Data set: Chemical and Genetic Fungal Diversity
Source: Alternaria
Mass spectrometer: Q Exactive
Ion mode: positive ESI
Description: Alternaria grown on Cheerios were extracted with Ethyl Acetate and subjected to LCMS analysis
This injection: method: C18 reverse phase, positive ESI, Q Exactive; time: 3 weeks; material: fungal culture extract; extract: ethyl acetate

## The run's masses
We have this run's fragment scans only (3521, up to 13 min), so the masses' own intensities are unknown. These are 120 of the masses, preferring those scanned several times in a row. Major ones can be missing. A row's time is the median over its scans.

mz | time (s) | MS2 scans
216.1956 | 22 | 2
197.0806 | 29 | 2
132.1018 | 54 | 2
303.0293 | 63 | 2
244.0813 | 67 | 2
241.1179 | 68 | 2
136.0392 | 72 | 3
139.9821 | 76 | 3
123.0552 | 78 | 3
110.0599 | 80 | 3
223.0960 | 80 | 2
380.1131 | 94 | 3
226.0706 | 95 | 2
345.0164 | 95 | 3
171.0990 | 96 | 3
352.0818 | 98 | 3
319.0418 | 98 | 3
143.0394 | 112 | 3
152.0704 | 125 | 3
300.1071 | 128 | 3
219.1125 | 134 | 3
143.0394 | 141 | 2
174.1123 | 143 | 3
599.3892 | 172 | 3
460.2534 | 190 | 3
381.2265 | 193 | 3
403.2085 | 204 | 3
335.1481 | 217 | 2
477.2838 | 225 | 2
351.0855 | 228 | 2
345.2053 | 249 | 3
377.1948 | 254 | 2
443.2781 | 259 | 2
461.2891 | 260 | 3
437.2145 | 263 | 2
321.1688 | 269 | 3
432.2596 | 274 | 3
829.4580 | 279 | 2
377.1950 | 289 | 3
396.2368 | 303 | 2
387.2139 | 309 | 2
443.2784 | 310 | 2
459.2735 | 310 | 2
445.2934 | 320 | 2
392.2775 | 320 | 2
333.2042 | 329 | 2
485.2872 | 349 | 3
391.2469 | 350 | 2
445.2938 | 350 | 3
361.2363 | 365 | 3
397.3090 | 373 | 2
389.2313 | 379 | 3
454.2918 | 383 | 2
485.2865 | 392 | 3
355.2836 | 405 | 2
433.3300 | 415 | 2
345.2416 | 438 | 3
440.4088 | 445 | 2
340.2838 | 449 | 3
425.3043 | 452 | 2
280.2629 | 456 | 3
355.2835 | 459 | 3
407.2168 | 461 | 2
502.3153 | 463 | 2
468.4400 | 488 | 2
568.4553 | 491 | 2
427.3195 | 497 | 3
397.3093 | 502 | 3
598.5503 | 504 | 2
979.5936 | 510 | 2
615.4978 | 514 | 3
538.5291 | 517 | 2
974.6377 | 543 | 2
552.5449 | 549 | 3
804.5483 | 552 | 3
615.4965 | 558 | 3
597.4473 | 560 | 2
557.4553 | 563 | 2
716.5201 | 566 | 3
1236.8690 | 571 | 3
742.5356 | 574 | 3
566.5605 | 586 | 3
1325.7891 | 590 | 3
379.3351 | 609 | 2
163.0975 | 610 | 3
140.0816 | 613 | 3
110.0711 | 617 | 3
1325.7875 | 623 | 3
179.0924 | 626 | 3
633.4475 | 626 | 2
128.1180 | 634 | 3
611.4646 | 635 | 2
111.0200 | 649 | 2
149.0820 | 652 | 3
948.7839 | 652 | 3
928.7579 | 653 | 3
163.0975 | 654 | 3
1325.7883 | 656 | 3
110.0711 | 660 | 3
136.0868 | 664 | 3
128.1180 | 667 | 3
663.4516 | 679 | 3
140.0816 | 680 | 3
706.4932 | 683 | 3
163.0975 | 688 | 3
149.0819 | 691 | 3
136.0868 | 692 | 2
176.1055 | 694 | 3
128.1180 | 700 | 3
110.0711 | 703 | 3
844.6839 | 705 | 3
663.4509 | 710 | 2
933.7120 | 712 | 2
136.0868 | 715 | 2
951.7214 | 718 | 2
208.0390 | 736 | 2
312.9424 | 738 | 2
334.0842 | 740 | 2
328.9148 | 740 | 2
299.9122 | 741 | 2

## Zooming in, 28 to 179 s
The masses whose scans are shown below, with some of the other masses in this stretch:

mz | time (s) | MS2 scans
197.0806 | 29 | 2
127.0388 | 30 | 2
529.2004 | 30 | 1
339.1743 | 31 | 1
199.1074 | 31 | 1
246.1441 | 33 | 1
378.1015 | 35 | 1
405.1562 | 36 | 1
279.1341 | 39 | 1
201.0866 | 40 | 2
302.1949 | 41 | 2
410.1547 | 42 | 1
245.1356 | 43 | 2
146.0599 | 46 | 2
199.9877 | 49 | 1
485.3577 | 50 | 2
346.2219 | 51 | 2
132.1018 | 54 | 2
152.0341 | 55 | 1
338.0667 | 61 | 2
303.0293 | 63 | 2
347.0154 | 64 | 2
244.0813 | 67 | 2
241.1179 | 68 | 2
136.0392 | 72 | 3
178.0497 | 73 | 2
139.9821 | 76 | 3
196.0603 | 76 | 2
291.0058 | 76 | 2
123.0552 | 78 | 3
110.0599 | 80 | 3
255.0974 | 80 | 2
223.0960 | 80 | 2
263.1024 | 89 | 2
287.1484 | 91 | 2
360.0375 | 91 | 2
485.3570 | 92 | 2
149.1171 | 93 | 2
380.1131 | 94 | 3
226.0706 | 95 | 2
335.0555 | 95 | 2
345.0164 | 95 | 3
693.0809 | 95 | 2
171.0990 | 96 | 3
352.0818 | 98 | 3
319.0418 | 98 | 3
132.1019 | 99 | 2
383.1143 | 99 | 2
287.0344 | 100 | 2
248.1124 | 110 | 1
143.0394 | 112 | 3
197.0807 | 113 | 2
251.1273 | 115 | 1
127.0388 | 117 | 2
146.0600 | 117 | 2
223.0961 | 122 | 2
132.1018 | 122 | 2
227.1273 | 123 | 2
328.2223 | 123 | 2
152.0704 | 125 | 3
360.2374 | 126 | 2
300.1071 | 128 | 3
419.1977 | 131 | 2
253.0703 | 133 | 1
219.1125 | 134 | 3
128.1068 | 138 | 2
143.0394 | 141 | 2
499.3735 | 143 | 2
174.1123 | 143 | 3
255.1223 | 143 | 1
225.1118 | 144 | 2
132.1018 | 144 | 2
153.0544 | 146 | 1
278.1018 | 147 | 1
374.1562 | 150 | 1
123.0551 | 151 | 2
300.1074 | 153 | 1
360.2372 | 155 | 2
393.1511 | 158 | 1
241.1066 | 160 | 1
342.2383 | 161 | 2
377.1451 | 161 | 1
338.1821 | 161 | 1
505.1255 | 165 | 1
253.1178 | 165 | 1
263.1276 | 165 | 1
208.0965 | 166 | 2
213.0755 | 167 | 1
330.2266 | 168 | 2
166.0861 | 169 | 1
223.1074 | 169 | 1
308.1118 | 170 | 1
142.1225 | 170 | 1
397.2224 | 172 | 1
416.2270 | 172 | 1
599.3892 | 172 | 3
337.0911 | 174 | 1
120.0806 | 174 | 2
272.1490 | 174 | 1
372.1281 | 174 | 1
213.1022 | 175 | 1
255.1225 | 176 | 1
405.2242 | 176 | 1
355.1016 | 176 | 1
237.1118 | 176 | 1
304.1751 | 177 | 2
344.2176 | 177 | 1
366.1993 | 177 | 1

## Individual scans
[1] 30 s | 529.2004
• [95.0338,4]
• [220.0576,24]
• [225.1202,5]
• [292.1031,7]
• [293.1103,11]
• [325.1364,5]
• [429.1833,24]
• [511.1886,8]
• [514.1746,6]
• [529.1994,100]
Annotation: C21H34N2NaO12+; most likely C21H34N2O12 as [M+Na]+. No structure assigned. (p = 0.86). Class: Carboxylic acids and derivatives.
Fragment ions: m/z 95.0338 C2H7O4+; m/z 220.0576 C9H11NNaO4+; m/z 225.1202 C9H18N2NaO3+; m/z 292.1031 C11H18NO8+; m/z 293.1103 C12H18N2NaO5+; m/z 325.1364 C13H22N2NaO6+; m/z 429.1833 C17H30N2NaO9+ (C4H4O3 lost); m/z 511.1886 C21H32N2NaO11+ (H2O lost); m/z 514.1746 C20H31N2NaO12+•; m/z 529.1994 C21H34N2NaO12+ (precursor)

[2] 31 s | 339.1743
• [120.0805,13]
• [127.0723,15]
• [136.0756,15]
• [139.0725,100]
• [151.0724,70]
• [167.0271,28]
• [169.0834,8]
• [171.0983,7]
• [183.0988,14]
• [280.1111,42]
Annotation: Small ions: 136.0756 C8H10NO+, 120.0805 C8H10N+. Commonly read as 136.0756 (tyrosine immonium), though other structures fit. No formula scored well. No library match.

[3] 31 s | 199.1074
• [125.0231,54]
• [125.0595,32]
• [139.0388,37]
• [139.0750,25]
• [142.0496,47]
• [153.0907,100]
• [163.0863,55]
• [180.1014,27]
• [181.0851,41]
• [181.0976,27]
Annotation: C9H15N2O3+; most likely C9H14N2O3 as [M+H]+. No structure assigned. (p = 0.95).
Structure candidates for C9H14N2O3 [M+H]+, most likely first: 0.35 2-Methyl-3-(2',3',4'-trihydroxybutyl)pyrazine, Cc1nccnc1CC(O)C(O)CO; 0.04 4-(6-methylpyrazin-2-yl)butane-1,2,3-triol, Cc1cncc(CC(O)C(O)CO)n1; 0.61 something else
Fragment ions: m/z 125.0231 C6H5O3+ (C3H10N2 lost); m/z 125.0595 C7H9O2+ (C2H6N2O lost); m/z 139.0388 C7H7O3+ (C2H8N2 lost); m/z 139.0750 C8H11O2+ (CH4N2O lost); m/z 142.0496 C6H8NO3+ (C3H7N lost); m/z 163.0863 C9H11N2O+ (2 H2O lost); m/z 181.0976 C9H13N2O2+ (H2O lost)

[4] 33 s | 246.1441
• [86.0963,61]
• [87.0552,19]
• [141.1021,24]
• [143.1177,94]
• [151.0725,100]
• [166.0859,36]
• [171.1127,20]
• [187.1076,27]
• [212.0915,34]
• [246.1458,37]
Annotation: C10H20N3O4+; most likely C10H19N3O4 as [M+H]+. No structure assigned. (p = 0.83). Class: Carboxylic acids and derivatives.
Fragment ions: m/z 86.0963 C5H12N+ (C5H8N2O4 lost); m/z 87.0552 C3H7N2O+ (C7H13NO3 lost); m/z 141.1021 C7H13N2O+ (C3H7NO3 lost); m/z 143.1177 C7H15N2O+ (C3H5NO3 lost); m/z 166.0859 C9H12NO2+; m/z 171.1127 C8H15N2O2+ (C2H5NO2 lost); m/z 187.1076 C8H15N2O3+ (C2H5NO lost); m/z 246.1458 C10H20N3O4+ (precursor)

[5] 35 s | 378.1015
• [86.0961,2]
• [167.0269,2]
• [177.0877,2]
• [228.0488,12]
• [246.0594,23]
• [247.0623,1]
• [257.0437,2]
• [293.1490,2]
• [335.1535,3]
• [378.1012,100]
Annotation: Ion formula probably C13H17N5NaO7+. (p = 0.62).
Fragment ions: m/z 86.0961 C5H12N+; m/z 177.0877 C9H14NaO2+; m/z 228.0488 C8H7N5NaO2+ (C5H10O5 lost); m/z 246.0594 C8H9N5NaO3+ (C5H8O4 lost); m/z 378.1012 C13H17N5NaO7+ (precursor)

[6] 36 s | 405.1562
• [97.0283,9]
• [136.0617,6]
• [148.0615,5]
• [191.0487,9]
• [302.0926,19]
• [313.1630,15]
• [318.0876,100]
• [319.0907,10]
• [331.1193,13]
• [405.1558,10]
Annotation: Small ions: 136.0617 C5H6N5+, 97.0283 C5H5O2+. No formula scored well. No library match.

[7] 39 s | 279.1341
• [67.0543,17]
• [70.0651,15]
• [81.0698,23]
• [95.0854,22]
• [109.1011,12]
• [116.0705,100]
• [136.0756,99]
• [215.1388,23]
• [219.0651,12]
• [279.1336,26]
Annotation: Likely tyrosyl-proline, NC(Cc1ccc(O)cc1)C(=O)N1CCCC1C(=O)O or a close isomer (C14H18N2O4, [M+H]+). (p = 0.75). Class: Carboxylic acids and derivatives.
Structure candidates for C14H18N2O4 [M+H]+, most likely first: 0.43 tyrosyl-proline, NC(Cc1ccc(O)cc1)C(=O)N1CCCC1C(=O)O; 0.57 something else
Fragment ions: m/z 67.0543 C5H7+; m/z 70.0651 C4H8N+; m/z 81.0698 C6H9+ (C8H10N2O4 lost); m/z 95.0854 C7H11+ (C7H8N2O4 lost); m/z 109.1011 C8H13+ (C6H6N2O4 lost); m/z 116.0705 C5H10NO2+ (C9H9NO2 lost); m/z 136.0756 C8H10NO+ (C6H9NO3 lost); m/z 219.0651 C12H11O4+ (C2H8N2 lost); m/z 279.1336 C14H19N2O4+ (precursor)

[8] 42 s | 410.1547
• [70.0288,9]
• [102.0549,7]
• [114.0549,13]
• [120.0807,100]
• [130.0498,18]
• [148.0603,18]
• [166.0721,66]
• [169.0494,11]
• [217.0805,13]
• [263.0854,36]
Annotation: Tentatively Phe-Asp-Glu, NC(Cc1ccccc1)C(=O)NC(CC(=O)O)C(=O)NC(CCC(=O)O)C(=O)O or a related isomer (C18H23N3O8, [M+H]+). (p = 0.64).
Fragment ions: m/z 70.0288 C3H4NO+; m/z 102.0549 C4H8NO2+; m/z 114.0549 C5H8NO2+; m/z 120.0807 C8H10N+; m/z 130.0498 C5H8NO3+; m/z 148.0603 C5H10NO4+; m/z 169.0494 C8H9O4+

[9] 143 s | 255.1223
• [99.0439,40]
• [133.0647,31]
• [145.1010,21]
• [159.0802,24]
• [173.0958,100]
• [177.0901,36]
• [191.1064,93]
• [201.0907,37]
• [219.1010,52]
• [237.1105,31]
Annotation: C13H19O5+; most likely C13H18O5 as [M+H]+. No structure assigned. (p = 0.93).
Fragment ions: m/z 99.0439 C5H7O2+ (C8H12O3 lost); m/z 133.0647 C9H9O+ (C4H10O4 lost); m/z 145.1010 C11H13+ (C2H6O5 lost); m/z 159.0802 C11H11O+; m/z 173.0958 C12H13O+; m/z 177.0901 C11H13O2+ (C2H6O3 lost); m/z 191.1064 C12H15O2+ (CH2O2 + H2O lost); m/z 201.0907 C13H13O2+ (3 H2O lost); m/z 219.1010 C13H15O3+ (2 H2O lost)

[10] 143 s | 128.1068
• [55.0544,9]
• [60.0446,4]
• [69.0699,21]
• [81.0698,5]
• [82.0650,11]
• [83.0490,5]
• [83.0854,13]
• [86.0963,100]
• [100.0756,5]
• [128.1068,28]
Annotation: Composition C7H14NO+; not identified further. (p = 1.00).
Structure candidates, most likely first: 0.24 3-Amino-5-methylhexanoic acid, CC(C)CC(N)CC(=O)O as [M+H-H2O]+; 0.05 4-butylazetidin-2-one, CCCCC1CC(=O)N1 as [M+H]+; 0.04 3-Amino-4-methylhexanoic acid, CCC(C)C(N)CC(=O)O as [M+H-H2O]+; 0.03 4-(2-methylpropyl)azetidin-2-one, CC(C)CC1CC(=O)N1 as [M+H]+; 0.64 something else
Fragment ions: m/z 55.0544 C4H7+ (C3H7NO lost); m/z 60.0446 C2H6NO+ (C5H8 lost); m/z 69.0699 C5H9+ (C2H5NO lost); m/z 81.0698 C6H9+ (CH5NO lost); m/z 82.0650 C5H8N+ (C2H6O lost); m/z 83.0490 C5H7O+ (C2H7N lost); m/z 83.0854 C6H11+ (CH3NO lost); m/z 86.0963 C5H12N+ (C2H2O lost); m/z 100.0756 C5H10NO+ (C2H4 lost); m/z 128.1068 C7H14NO+ (precursor)

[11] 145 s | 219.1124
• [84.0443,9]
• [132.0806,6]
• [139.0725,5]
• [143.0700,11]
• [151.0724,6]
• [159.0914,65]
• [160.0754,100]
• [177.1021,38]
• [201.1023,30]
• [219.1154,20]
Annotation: C12H15N2O2+; most likely C12H14N2O2 as [M+H]+. No structure assigned. (p = 0.84). Class: Indoles and derivatives.
Fragment ions: m/z 84.0443 C4H6NO+ (C8H9NO lost); m/z 132.0806 C9H10N+ (C3H5NO2 lost); m/z 159.0914 C10H11N2+ (C2H4O2 lost); m/z 160.0754 C10H10NO+ (C2H5NO lost); m/z 177.1021 C10H13N2O+ (C2H2O lost); m/z 201.1023 C12H13N2O+ (H2O lost)

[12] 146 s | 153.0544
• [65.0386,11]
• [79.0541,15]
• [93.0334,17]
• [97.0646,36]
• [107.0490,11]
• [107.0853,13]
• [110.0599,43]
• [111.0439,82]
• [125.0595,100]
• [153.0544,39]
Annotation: Composition C8H9O3+; not identified further. (p = 1.00).
Fragment ions: m/z 65.0386 C5H5+ (C3H4O3 lost); m/z 79.0541 C6H7+ (C2H2O3 lost); m/z 93.0334 C6H5O+ (C2H4O2 lost); m/z 97.0646 C6H9O+ (C2O2 lost); m/z 107.0490 C7H7O+ (CH2O2 lost); m/z 111.0439 C6H7O2+ (C2H2O lost); m/z 125.0595 C7H9O2+ (CO lost); m/z 153.0544 C8H9O3+ (precursor)

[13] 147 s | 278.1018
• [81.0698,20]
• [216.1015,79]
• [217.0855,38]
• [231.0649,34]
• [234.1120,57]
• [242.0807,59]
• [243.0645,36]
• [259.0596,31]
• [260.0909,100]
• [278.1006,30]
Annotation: Composition C14H16NO5+; not identified further. (p = 0.99).
Fragment ions: m/z 81.0698 C6H9+ (C8H7NO5 lost); m/z 216.1015 C13H14NO2+ (CH2O3 lost); m/z 217.0855 C13H13O3+ (CH3NO2 lost); m/z 231.0649 C13H11O4+ (CH5NO lost); m/z 234.1120 C13H16NO3+ (CO2 lost); m/z 242.0807 C14H12NO3+ (2 H2O lost); m/z 243.0645 C14H11O4+ (H2O + NH3 lost); m/z 260.0909 C14H14NO4+ (H2O lost); m/z 278.1006 C14H16NO5+ (precursor)

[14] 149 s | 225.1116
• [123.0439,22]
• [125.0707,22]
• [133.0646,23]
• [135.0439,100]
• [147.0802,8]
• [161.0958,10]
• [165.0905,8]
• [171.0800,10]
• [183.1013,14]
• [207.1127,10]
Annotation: C12H17O4+; most likely C12H16O4 as [M+H]+. No structure assigned. (p = 0.95).
Fragment ions: m/z 123.0439 C7H7O2+ (C5H10O2 lost); m/z 133.0646 C9H9O+ (C3H8O3 lost); m/z 135.0439 C8H7O2+ (C4H10O2 lost); m/z 147.0802 C10H11O+ (C2H6O3 lost); m/z 161.0958 C11H13O+ (CH2O2 + H2O lost); m/z 165.0905 C10H13O2+ (C2H4O2 lost); m/z 171.0800 C12H11O+ (3 H2O lost); m/z 183.1013 C10H15O3+ (C2H2O lost)

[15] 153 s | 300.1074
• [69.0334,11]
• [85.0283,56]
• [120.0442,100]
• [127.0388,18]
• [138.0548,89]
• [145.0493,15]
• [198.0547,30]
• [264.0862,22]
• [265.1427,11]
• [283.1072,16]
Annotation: C13H18NO7+; most likely C13H17NO7 as [M+H]+. No structure assigned. (p = 0.97).
Structure candidates for C13H17NO7 [M+H]+, most likely first: 0.36 O=C(O)c1ccccc1NC1OC(CO)C(O)C(O)C1O; 0.05 anthraniloyl-O-glucose, Nc1ccccc1C(=O)OC1OC(CO)C(O)C(O)C1O; 0.59 something else
Fragment ions: m/z 69.0334 C4H5O+; m/z 85.0283 C4H5O2+; m/z 120.0442 C7H6NO+ (C6H12O6 lost); m/z 127.0388 C6H7O3+ (C7H11NO4 lost); m/z 138.0548 C7H8NO2+ (C6H10O5 lost); m/z 145.0493 C6H9O4+ (C7H9NO3 lost); m/z 198.0547 C12H8NO2+; m/z 264.0862 C13H14NO5+ (2 H2O lost)

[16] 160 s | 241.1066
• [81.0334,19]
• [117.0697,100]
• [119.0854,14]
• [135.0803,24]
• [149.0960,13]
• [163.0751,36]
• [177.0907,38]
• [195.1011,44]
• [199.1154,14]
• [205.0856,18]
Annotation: C12H17O5+; most likely C12H16O5 as [M+H]+. No structure assigned. (p = 0.95).
Structure candidates for C12H16O5 [M+H]+, most likely first: 0.18 2-carboxyethyl-5-furanpentanoic acid, O=C(O)CCCCc1ccc(CCC(=O)O)o1; 0.04 3-methyl-5-carboxypropyl-2-furanpropanoic acid, Cc1cc(CCCC(=O)O)oc1CCC(=O)O; 0.78 something else
Fragment ions: m/z 81.0334 C5H5O+ (C7H12O4 lost); m/z 117.0697 C9H9+ (C3H8O5 lost); m/z 119.0854 C9H11+ (C3H6O5 lost); m/z 135.0803 C9H11O+ (C3H6O4 lost); m/z 149.0960 C10H13O+ (C2H4O4 lost); m/z 163.0751 C10H11O2+ (C2H6O3 lost); m/z 177.0907 C11H13O2+ (CH2O2 + H2O lost); m/z 195.1011 C11H15O3+ (CH2O2 lost); m/z 205.0856 C12H13O3+ (2 H2O lost)

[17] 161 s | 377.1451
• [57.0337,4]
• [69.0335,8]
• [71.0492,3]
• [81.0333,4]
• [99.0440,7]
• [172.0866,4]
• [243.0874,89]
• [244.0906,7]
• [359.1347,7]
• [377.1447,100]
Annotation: Riboflavin, C17H20N4O6, [M+H]+, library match (level 2). SMILES Cc1cc2nc3c(=O)[nH]c(=O)nc-3n(CC(O)C(O)C(O)CO)c2cc1C Regioisomers cannot be ruled out by MS2. (Pteridines and derivatives).
Fragment ions: m/z 57.0337 C3H5O+; m/z 69.0335 C4H5O+; m/z 71.0492 C4H7O+; m/z 81.0333 C5H5O+; m/z 99.0440 C5H7O2+; m/z 172.0866 C10H10N3+; m/z 243.0874 C12H11N4O2+ from *n1c2nc(=O)[nH]c(=O)c-2nc2cc(C)c(C)cc21; m/z 359.1347 C17H19N4O5+ (H2O lost); m/z 377.1447 C17H21N4O6+ (precursor)

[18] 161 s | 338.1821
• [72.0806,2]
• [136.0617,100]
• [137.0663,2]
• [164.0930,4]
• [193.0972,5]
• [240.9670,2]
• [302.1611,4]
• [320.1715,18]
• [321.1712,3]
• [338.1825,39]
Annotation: C15H24N5O4+; most likely C15H23N5O4 as [M+H]+. No structure assigned. (p = 0.96).
Fragment ions: m/z 136.0617 C5H6N5+; m/z 164.0930 C7H10N5+ (C8H14O4 lost); m/z 193.0972 C10H13N2O2+ (C5H11N3O2 lost); m/z 302.1611 C15H20N5O2+ (2 H2O lost); m/z 320.1715 C15H22N5O3+ (H2O lost); m/z 338.1825 C15H24N5O4+ (precursor)

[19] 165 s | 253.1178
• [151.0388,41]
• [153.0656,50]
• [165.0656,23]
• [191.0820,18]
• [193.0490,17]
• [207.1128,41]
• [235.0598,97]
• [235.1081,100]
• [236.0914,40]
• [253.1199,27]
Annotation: Composition C12H17N2O4+; not identified further. (p = 0.99).
Fragment ions: m/z 151.0388 C8H7O3+ (C4H10N2O lost); m/z 153.0656 C7H9N2O2+ (C5H8O2 lost); m/z 165.0656 C8H9N2O2+ (C4H8O2 lost); m/z 191.0820 C10H11N2O2+ (C2H6O2 lost); m/z 193.0490 C10H9O4+ (C2H8N2 lost); m/z 207.1128 C11H15N2O2+ (CH2O2 lost); m/z 235.1081 C12H15N2O3+ (H2O lost); m/z 236.0914 C12H14NO4+ (NH3 lost); m/z 253.1199 C12H17N2O4+ (precursor)

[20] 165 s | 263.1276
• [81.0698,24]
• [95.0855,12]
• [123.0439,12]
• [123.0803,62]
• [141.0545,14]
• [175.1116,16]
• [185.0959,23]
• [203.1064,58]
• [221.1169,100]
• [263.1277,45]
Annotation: Composition C15H19O4+; not identified further. (p = 0.99).
Fragment ions: m/z 81.0698 C6H9+ (C9H10O4 lost); m/z 95.0855 C7H11+ (C8H8O4 lost); m/z 123.0439 C7H7O2+ (C8H12O2 lost); m/z 123.0803 C8H11O+ (C7H8O3 lost); m/z 141.0545 C7H9O3+ (C8H10O lost); m/z 175.1116 C12H15O+ (C3H4O3 lost); m/z 185.0959 C13H13O+ (C2H6O3 lost); m/z 203.1064 C13H15O2+ (C2H4O2 lost); m/z 221.1169 C13H17O3+ (C2H2O lost); m/z 263.1277 C15H19O4+ (precursor)

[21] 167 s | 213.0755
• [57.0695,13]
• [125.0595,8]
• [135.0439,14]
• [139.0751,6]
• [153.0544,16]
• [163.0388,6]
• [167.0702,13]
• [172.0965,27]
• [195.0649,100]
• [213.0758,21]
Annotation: C10H13O5+; most likely C10H12O5 as [M+H]+. No structure assigned. (p = 0.97).
Fragment ions: m/z 57.0695 C4H9+ (C6H4O5 lost); m/z 125.0595 C7H9O2+ (C3H4O3 lost); m/z 135.0439 C8H7O2+ (C2H6O3 lost); m/z 139.0751 C8H11O2+ (C2H2O3 lost); m/z 153.0544 C8H9O3+ (C2H4O2 lost); m/z 163.0388 C9H7O3+; m/z 167.0702 C9H11O3+ (CH2O2 lost); m/z 195.0649 C10H11O4+ (H2O lost); m/z 213.0758 C10H13O5+ (precursor)

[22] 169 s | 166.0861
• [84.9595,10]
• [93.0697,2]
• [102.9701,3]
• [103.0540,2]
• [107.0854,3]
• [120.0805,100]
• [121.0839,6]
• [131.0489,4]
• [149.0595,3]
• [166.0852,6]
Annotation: Composition C9H12NO2+; not identified further. Possibly formed in the source. (p = 1.00).
Fragment ions: m/z 120.0805 C8H10N+ (CH2O2 lost); m/z 166.0852 C9H12NO2+ (precursor)

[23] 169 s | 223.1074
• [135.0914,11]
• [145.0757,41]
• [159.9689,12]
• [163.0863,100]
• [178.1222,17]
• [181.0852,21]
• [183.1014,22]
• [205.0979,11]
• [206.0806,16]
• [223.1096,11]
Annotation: C11H15N2O3+; most likely C11H14N2O3 as [M+H]+. No structure assigned. (p = 0.75).
Fragment ions: m/z 135.0914 C8H11N2+ (C3H4O3 lost); m/z 145.0757 C9H9N2+ (C2H6O3 lost); m/z 163.0863 C9H11N2O+ (C2H4O2 lost); m/z 181.0852 C10H13O3+ (CH2N2 lost); m/z 183.1014 C10H15O3+ (CN2 lost); m/z 206.0806 C11H12NO3+ (NH3 lost); m/z 223.1096 C11H15N2O3+ (precursor)

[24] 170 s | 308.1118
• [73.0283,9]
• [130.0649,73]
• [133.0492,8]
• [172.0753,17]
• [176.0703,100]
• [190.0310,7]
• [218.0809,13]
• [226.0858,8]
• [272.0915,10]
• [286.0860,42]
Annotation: C15H18NO6+; most likely C15H17NO6 as [M+H]+. No structure assigned. (p = 0.98). Class: Nucleoside and nucleotide analogues.
Fragment ions: m/z 73.0283 C3H5O2+; m/z 130.0649 C9H8N+ (C6H10O6 lost); m/z 133.0492 C5H9O4+ (C10H9NO2 lost); m/z 172.0753 C11H10NO+ (C4H8O5 lost); m/z 176.0703 C10H10NO2+ (C5H8O4 lost); m/z 218.0809 C12H12NO3+ (C3H6O3 lost); m/z 226.0858 C14H12NO2+; m/z 272.0915 C15H14NO4+ (2 H2O lost)

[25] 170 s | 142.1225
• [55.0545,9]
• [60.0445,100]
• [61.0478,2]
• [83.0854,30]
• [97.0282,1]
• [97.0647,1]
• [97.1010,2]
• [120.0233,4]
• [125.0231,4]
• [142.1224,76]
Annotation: C8H16NO+; most likely C8H15NO as [M+H]+. No structure assigned. (p = 0.93).
Structure candidates for C8H15NO [M+H]+, most likely first: 0.47 N-Cyclohexylacetamide, CC(=O)NC1CCCCC1; 0.53 something else
Fragment ions: m/z 55.0545 C4H7+ (C4H9NO lost); m/z 60.0445 C2H6NO+ (C6H10 lost); m/z 83.0854 C6H11+ (C2H5NO lost); m/z 142.1224 C8H16NO+ (precursor)

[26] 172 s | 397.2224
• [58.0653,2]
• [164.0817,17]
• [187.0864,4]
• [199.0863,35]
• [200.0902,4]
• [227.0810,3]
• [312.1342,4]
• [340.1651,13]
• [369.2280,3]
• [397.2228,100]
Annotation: C22H29N4O3+; most likely C22H28N4O3 as [M+H]+. No structure assigned. (p = 0.86).
Fragment ions: m/z 58.0653 C3H8N+; m/z 164.0817 C8H10N3O+; m/z 187.0864 C11H11N2O+; m/z 199.0863 C12H11N2O+ (C10H18N2O2 lost); m/z 227.0810 C13H11N2O2+ (C9H18N2O lost); m/z 312.1342 C17H18N3O3+ (C5H11N lost); m/z 340.1651 C19H22N3O3+ (C3H7N lost); m/z 369.2280 C21H29N4O2+ (CO lost); m/z 397.2228 C22H29N4O3+ (precursor)

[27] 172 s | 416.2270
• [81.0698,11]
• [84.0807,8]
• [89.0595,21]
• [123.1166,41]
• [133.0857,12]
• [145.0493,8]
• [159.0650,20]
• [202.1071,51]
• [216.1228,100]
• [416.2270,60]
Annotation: C20H34NO8+; most likely C20H33NO8 as [M+H]+. No structure assigned. (p = 0.95).
Fragment ions: m/z 81.0698 C6H9+; m/z 84.0807 C5H10N+; m/z 89.0595 C4H9O2+; m/z 123.1166 C9H15+; m/z 133.0857 C6H13O3+; m/z 145.0493 C6H9O4+; m/z 159.0650 C7H11O4+; m/z 202.1071 C9H16NO4+; m/z 216.1228 C10H18NO4+; m/z 416.2270 C20H34NO8+ (precursor)

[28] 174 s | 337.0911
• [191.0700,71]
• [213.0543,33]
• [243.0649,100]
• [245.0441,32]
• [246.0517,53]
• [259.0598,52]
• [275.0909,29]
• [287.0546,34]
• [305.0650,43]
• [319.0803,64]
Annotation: Composition C16H17O8+; not identified further. (p = 1.00).
Fragment ions: m/z 191.0700 C11H11O3+ (C5H6O5 lost); m/z 213.0543 C13H9O3+ (C3H8O5 lost); m/z 243.0649 C14H11O4+ (C2H6O4 lost); m/z 245.0441 C13H9O5+ (C3H8O3 lost); m/z 246.0517 C13H10O5+•; m/z 259.0598 C14H11O5+ (C2H6O3 lost); m/z 275.0909 C15H15O5+ (CH2O3 lost); m/z 287.0546 C15H11O6+; m/z 305.0650 C15H13O7+ (CH4O lost); m/z 319.0803 C16H15O7+ (H2O lost)

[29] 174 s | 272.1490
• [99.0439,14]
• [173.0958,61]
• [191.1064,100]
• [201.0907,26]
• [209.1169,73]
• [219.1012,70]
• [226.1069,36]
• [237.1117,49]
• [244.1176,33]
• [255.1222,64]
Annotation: Composition C13H22NO5+; not identified further. (p = 1.00).
Fragment ions: m/z 99.0439 C5H7O2+ (C8H15NO3 lost); m/z 173.0958 C12H13O+; m/z 191.1064 C12H15O2+; m/z 201.0907 C13H13O2+; m/z 209.1169 C12H17O3+ (CH5NO2 lost); m/z 219.1012 C13H15O3+ (2 H2O + NH3 lost); m/z 226.1069 C11H16NO4+ (C2H6O lost); m/z 237.1117 C13H17O4+ (H2O + NH3 lost); m/z 244.1176 C11H18NO5+ (C2H4 lost); m/z 255.1222 C13H19O5+ (NH3 lost)

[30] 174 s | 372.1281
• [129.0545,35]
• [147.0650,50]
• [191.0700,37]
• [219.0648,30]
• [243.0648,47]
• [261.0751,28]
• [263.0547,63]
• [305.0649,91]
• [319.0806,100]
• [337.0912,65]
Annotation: C16H22NO9+; most likely C16H18O9 as [M+NH4]+. No structure assigned. (p = 1.00).
Fragment ions: m/z 129.0545 C6H9O3+; m/z 147.0650 C6H11O4+; m/z 191.0700 C11H11O3+ (C5H11NO6 lost); m/z 219.0648 C12H11O4+ (C4H11NO5 lost); m/z 243.0648 C14H11O4+; m/z 261.0751 C14H13O5+; m/z 263.0547 C13H11O6+; m/z 305.0649 C15H13O7+; m/z 319.0806 C16H15O7+ (2 H2O + NH3 lost); m/z 337.0912 C16H17O8+ (H2O + NH3 lost)

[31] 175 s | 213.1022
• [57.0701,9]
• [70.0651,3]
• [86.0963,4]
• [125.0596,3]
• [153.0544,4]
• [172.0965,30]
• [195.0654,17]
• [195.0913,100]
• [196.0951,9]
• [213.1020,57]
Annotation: C13H13N2O+; most likely C13H12N2O as [M+H]+. No structure assigned. (p = 0.97).
Structure candidates for C13H12N2O [M+H]+, most likely first: 0.16 Cordysinin C, CC(O)c1nccc2c1[nH]c1ccccc12; 0.10 2-(9H-beta-Carbolin-1-yl)ethanol, OCCc1nccc2c1[nH]c1ccccc12; 0.74 something else
Fragment ions: m/z 195.0913 C13H11N2+ (H2O lost); m/z 213.1020 C13H13N2O+ (precursor)

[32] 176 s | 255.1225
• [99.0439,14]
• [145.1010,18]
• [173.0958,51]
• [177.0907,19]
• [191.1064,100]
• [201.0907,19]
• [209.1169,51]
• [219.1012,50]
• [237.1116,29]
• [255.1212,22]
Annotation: Composition C13H19O5+; not identified further. (p = 1.00).
Fragment ions: m/z 99.0439 C5H7O2+ (C8H12O3 lost); m/z 145.1010 C11H13+ (C2H6O5 lost); m/z 173.0958 C12H13O+; m/z 177.0907 C11H13O2+ (C2H6O3 lost); m/z 191.1064 C12H15O2+ (CH2O2 + H2O lost); m/z 201.0907 C13H13O2+ (3 H2O lost); m/z 209.1169 C12H17O3+ (CH2O2 lost); m/z 219.1012 C13H15O3+ (2 H2O lost); m/z 237.1116 C13H17O4+ (H2O lost); m/z 255.1212 C13H19O5+ (precursor)

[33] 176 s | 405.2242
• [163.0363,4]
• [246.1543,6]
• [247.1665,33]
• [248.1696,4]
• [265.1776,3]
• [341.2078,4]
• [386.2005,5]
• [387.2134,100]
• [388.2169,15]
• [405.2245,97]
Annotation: C21H34NaO6+; most likely C21H34O6 as [M+Na]+. No structure assigned. (p = 0.95). Class: Prenol lipids.
Fragment ions: m/z 247.1665 C14H24NaO2+ (C7H10O4 lost); m/z 387.2134 C21H32NaO5+ (H2O lost); m/z 405.2245 C21H34NaO6+ (precursor)

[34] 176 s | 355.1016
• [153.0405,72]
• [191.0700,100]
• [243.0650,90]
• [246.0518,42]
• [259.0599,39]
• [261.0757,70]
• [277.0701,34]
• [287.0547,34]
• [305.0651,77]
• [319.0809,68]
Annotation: Comes out with scan 30, and together they fit one molecule, C16H18O9, as [M+NH4]+ there and [M+H]+ here. The ion is then C16H19O9+.
Fragment ions: m/z 191.0700 C11H11O3+ (C5H8O6 lost); m/z 243.0650 C14H11O4+; m/z 246.0518 C13H10O5+•; m/z 259.0599 C14H11O5+; m/z 261.0757 C14H13O5+ (C2H6O4 lost); m/z 277.0701 C14H13O6+ (C2H6O3 lost); m/z 287.0547 C15H11O6+; m/z 305.0651 C15H13O7+; m/z 319.0809 C16H15O7+ (2 H2O lost)

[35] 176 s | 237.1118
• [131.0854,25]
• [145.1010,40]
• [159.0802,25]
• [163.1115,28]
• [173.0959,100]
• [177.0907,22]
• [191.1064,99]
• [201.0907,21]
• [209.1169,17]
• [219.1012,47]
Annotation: Composition C13H17O4+; not identified further. (p = 1.00).
Fragment ions: m/z 131.0854 C10H11+ (C3H6O4 lost); m/z 145.1010 C11H13+ (C2H4O4 lost); m/z 159.0802 C11H11O+ (C2H6O3 lost); m/z 163.1115 C11H15O+ (C2H2O3 lost); m/z 173.0959 C12H13O+ (CH2O2 + H2O lost); m/z 177.0907 C11H13O2+ (C2H4O2 lost); m/z 191.1064 C12H15O2+ (CH2O2 lost); m/z 201.0907 C13H13O2+ (2 H2O lost); m/z 209.1169 C12H17O3+ (CO lost); m/z 219.1012 C13H15O3+ (H2O lost)

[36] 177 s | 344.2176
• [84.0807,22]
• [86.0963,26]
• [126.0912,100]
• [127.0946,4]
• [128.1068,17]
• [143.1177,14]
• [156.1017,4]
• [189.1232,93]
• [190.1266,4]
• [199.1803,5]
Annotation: C16H30N3O5+; most likely C16H29N3O5 as [M+H]+. No structure assigned. (p = 1.00). Class: Carboxylic acids and derivatives.
Structure candidates for C16H29N3O5 [M+H]+, most likely first: 0.15 CC(=O)NCCCCC(NC(=O)C(CC(C)C)NC(C)=O)C(=O)O (in silico); 0.04 CCC(C)C(NC(C)=O)C(=O)NC(CCCCNC(C)=O)C(=O)O (in silico); 0.81 something else
Fragment ions: m/z 84.0807 C5H10N+; m/z 86.0963 C5H12N+; m/z 126.0912 C7H12NO+; m/z 128.1068 C7H14NO+; m/z 143.1177 C7H15N2O+; m/z 189.1232 C8H17N2O3+ (C8H13NO2 lost); m/z 199.1803 C11H23N2O+ (C5H7NO4 lost)

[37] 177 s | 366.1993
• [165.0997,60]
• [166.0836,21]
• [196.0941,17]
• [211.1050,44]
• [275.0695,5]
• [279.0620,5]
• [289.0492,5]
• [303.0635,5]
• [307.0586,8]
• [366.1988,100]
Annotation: Appears at about the same time as scan 36, and the two masses fit one molecule, C16H29N3O5, as [M+H]+ there and [M+Na]+ here. That would make the ion C16H29N3NaO5+.
Structure candidates for C16H29N3O5 [M+Na]+, most likely first: 0.11 CC(=O)NCCCCC(NC(=O)C(CC(C)C)NC(C)=O)C(=O)O (in silico); 0.05 CCC(C)C(NC(C)=O)C(=O)NC(CCCCNC(C)=O)C(=O)O (in silico); 0.84 something else
Fragment ions: m/z 165.0997 C7H14N2NaO+; m/z 166.0836 C7H13NNaO2+; m/z 196.0941 C8H15NNaO3+ (C8H14N2O2 lost); m/z 211.1050 C8H16N2NaO3+ (C8H13NO2 lost); m/z 366.1988 C16H29N3NaO5+ (precursor)

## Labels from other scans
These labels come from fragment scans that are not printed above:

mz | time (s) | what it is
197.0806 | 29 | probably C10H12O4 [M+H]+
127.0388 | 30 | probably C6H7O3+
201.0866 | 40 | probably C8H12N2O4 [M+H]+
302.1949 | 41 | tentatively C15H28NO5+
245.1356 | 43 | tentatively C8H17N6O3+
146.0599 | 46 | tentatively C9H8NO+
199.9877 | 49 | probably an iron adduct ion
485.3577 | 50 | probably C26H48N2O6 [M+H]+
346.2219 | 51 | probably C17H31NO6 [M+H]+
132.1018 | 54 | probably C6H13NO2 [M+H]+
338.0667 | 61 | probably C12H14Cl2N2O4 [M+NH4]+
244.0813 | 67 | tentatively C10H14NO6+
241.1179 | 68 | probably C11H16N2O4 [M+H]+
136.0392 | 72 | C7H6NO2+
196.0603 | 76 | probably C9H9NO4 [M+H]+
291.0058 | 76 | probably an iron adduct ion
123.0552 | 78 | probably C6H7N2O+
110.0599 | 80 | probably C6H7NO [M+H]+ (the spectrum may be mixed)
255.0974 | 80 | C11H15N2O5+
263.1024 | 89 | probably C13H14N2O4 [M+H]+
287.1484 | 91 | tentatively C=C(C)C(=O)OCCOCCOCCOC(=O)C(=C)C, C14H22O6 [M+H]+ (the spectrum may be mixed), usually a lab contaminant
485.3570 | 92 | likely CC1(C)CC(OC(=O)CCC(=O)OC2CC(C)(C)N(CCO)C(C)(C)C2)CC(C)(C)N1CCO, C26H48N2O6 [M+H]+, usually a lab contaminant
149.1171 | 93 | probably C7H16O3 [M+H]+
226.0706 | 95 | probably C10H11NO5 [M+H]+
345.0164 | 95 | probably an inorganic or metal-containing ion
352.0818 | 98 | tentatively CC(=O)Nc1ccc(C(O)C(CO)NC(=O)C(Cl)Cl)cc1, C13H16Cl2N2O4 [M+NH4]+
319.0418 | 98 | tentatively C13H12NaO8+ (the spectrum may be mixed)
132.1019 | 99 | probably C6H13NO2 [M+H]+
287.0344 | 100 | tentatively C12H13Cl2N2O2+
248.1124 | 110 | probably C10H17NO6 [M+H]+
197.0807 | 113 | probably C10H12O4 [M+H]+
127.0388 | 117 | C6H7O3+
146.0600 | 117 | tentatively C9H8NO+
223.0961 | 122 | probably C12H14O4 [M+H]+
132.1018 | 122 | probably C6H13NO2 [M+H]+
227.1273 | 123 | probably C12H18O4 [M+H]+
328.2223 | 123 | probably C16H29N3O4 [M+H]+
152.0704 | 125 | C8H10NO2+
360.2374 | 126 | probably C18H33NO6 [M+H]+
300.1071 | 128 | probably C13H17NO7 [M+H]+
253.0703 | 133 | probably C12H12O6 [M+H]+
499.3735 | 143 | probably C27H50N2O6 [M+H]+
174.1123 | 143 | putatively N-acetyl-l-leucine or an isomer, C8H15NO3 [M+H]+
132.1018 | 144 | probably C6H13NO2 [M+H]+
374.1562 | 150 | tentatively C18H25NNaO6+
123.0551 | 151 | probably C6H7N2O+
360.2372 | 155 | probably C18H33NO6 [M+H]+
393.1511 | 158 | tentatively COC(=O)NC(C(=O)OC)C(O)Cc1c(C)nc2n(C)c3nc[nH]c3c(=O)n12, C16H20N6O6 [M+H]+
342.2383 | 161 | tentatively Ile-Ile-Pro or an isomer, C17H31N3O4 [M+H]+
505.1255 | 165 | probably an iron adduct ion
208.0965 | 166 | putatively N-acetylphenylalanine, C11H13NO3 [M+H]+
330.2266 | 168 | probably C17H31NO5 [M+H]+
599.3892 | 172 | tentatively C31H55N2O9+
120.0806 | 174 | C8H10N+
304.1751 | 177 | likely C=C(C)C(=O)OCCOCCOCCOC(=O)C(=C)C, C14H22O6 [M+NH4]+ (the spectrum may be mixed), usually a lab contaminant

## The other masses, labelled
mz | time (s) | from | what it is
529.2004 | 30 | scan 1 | probably C21H34N2O12 [M+Na]+
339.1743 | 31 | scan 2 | no label
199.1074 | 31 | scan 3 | probably C9H14N2O3 [M+H]+
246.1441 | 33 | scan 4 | probably C10H19N3O4 [M+H]+
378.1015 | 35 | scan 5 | tentatively C13H17N5NaO7+
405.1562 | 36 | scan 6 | no label
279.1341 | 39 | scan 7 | likely tyrosyl-proline or an isomer, C14H18N2O4 [M+H]+
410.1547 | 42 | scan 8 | tentatively Phe-Asp-Glu or an isomer, C18H23N3O8 [M+H]+
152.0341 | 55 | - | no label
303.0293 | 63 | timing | probably [M+H-H2O]+ of the molecule that gives 338.0667 (C12H14Cl2N2O4)
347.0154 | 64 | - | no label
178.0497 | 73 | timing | probably [M+H-H2O]+ of the molecule that gives 196.0603 (C9H9NO4)
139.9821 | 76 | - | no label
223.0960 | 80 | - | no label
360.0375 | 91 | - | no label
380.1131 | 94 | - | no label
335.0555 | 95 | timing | probably [M+H]+ of the molecule that gives 352.0818 (tentatively CC(=O)Nc1ccc(C(O)C(CO)NC(=O)C(Cl)Cl)cc1)
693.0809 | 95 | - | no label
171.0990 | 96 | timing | probably [M+Na]+ of the molecule that gives 149.1171 (C7H16O3)
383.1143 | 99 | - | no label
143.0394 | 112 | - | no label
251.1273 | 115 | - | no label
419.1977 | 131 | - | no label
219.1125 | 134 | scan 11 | probably C12H14N2O2 [M+H]+
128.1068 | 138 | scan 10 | C7H14NO+
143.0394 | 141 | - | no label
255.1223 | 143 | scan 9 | probably C13H18O5 [M+H]+
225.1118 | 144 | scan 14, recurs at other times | probably C12H16O4 [M+H]+ (perhaps background, or a peak's tail)
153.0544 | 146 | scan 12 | C8H9O3+
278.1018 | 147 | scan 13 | C14H16NO5+
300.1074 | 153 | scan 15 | probably C13H17NO7 [M+H]+
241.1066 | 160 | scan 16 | probably C12H16O5 [M+H]+
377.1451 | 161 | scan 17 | putatively Riboflavin, C17H20N4O6 [M+H]+
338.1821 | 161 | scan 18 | probably C15H23N5O4 [M+H]+
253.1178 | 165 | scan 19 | C12H17N2O4+
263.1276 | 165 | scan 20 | C15H19O4+
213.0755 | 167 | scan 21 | probably C10H12O5 [M+H]+
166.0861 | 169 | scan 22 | C9H12NO2+
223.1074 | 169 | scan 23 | probably C11H14N2O3 [M+H]+
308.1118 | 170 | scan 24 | probably C15H17NO6 [M+H]+
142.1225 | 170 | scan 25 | probably C8H15NO [M+H]+
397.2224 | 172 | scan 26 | probably C22H28N4O3 [M+H]+
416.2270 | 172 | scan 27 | probably C20H33NO8 [M+H]+
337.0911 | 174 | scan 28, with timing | probably [M+H-H2O]+ of the molecule that gives 355.1016 (C16H18O9)
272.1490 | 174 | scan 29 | C13H22NO5+
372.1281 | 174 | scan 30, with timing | probably [M+NH4]+ of the molecule that gives 355.1016 (C16H18O9)
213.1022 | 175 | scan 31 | probably C13H12N2O [M+H]+
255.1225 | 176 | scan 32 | C13H19O5+
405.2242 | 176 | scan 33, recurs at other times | probably C21H34O6 [M+Na]+ (perhaps background, or a peak's tail)
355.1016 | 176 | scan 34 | probably C16H18O9 [M+H]+
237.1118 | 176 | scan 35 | C13H17O4+
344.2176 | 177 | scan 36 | probably C16H29N3O5 [M+H]+
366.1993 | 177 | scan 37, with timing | probably [M+Na]+ of the molecule that gives 344.2176 (C16H29N3O5)

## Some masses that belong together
- At 61 s, 2 masses probably come from one molecule, C12H14Cl2N2O4: 338.0667 [M+NH4]+ and 303.0293 [M+H-H2O]+.
- At 76 s, 2 masses probably come from one molecule, C9H9NO4: 196.0603 [M+H]+ and 178.0497 [M+H-H2O]+.
- At 93 s, 2 masses probably come from one molecule, C7H16O3: 149.1171 [M+H]+ and 171.0990 [M+Na]+.
- At 98 s, 2 masses probably come from one molecule, tentatively CC(=O)Nc1ccc(C(O)C(CO)NC(=O)C(Cl)Cl)cc1 (C13H16Cl2N2O4): 352.0818 [M+NH4]+ and 335.0555 [M+H]+.
- At 176 s, 3 masses probably come from one molecule, C16H18O9: 355.1016 [M+H]+, 372.1281 [M+NH4]+ and 337.0911 [M+H-H2O]+.
- At 177 s, 2 masses probably come from one molecule, C16H29N3O5: 344.2176 [M+H]+ and 366.1993 [M+Na]+.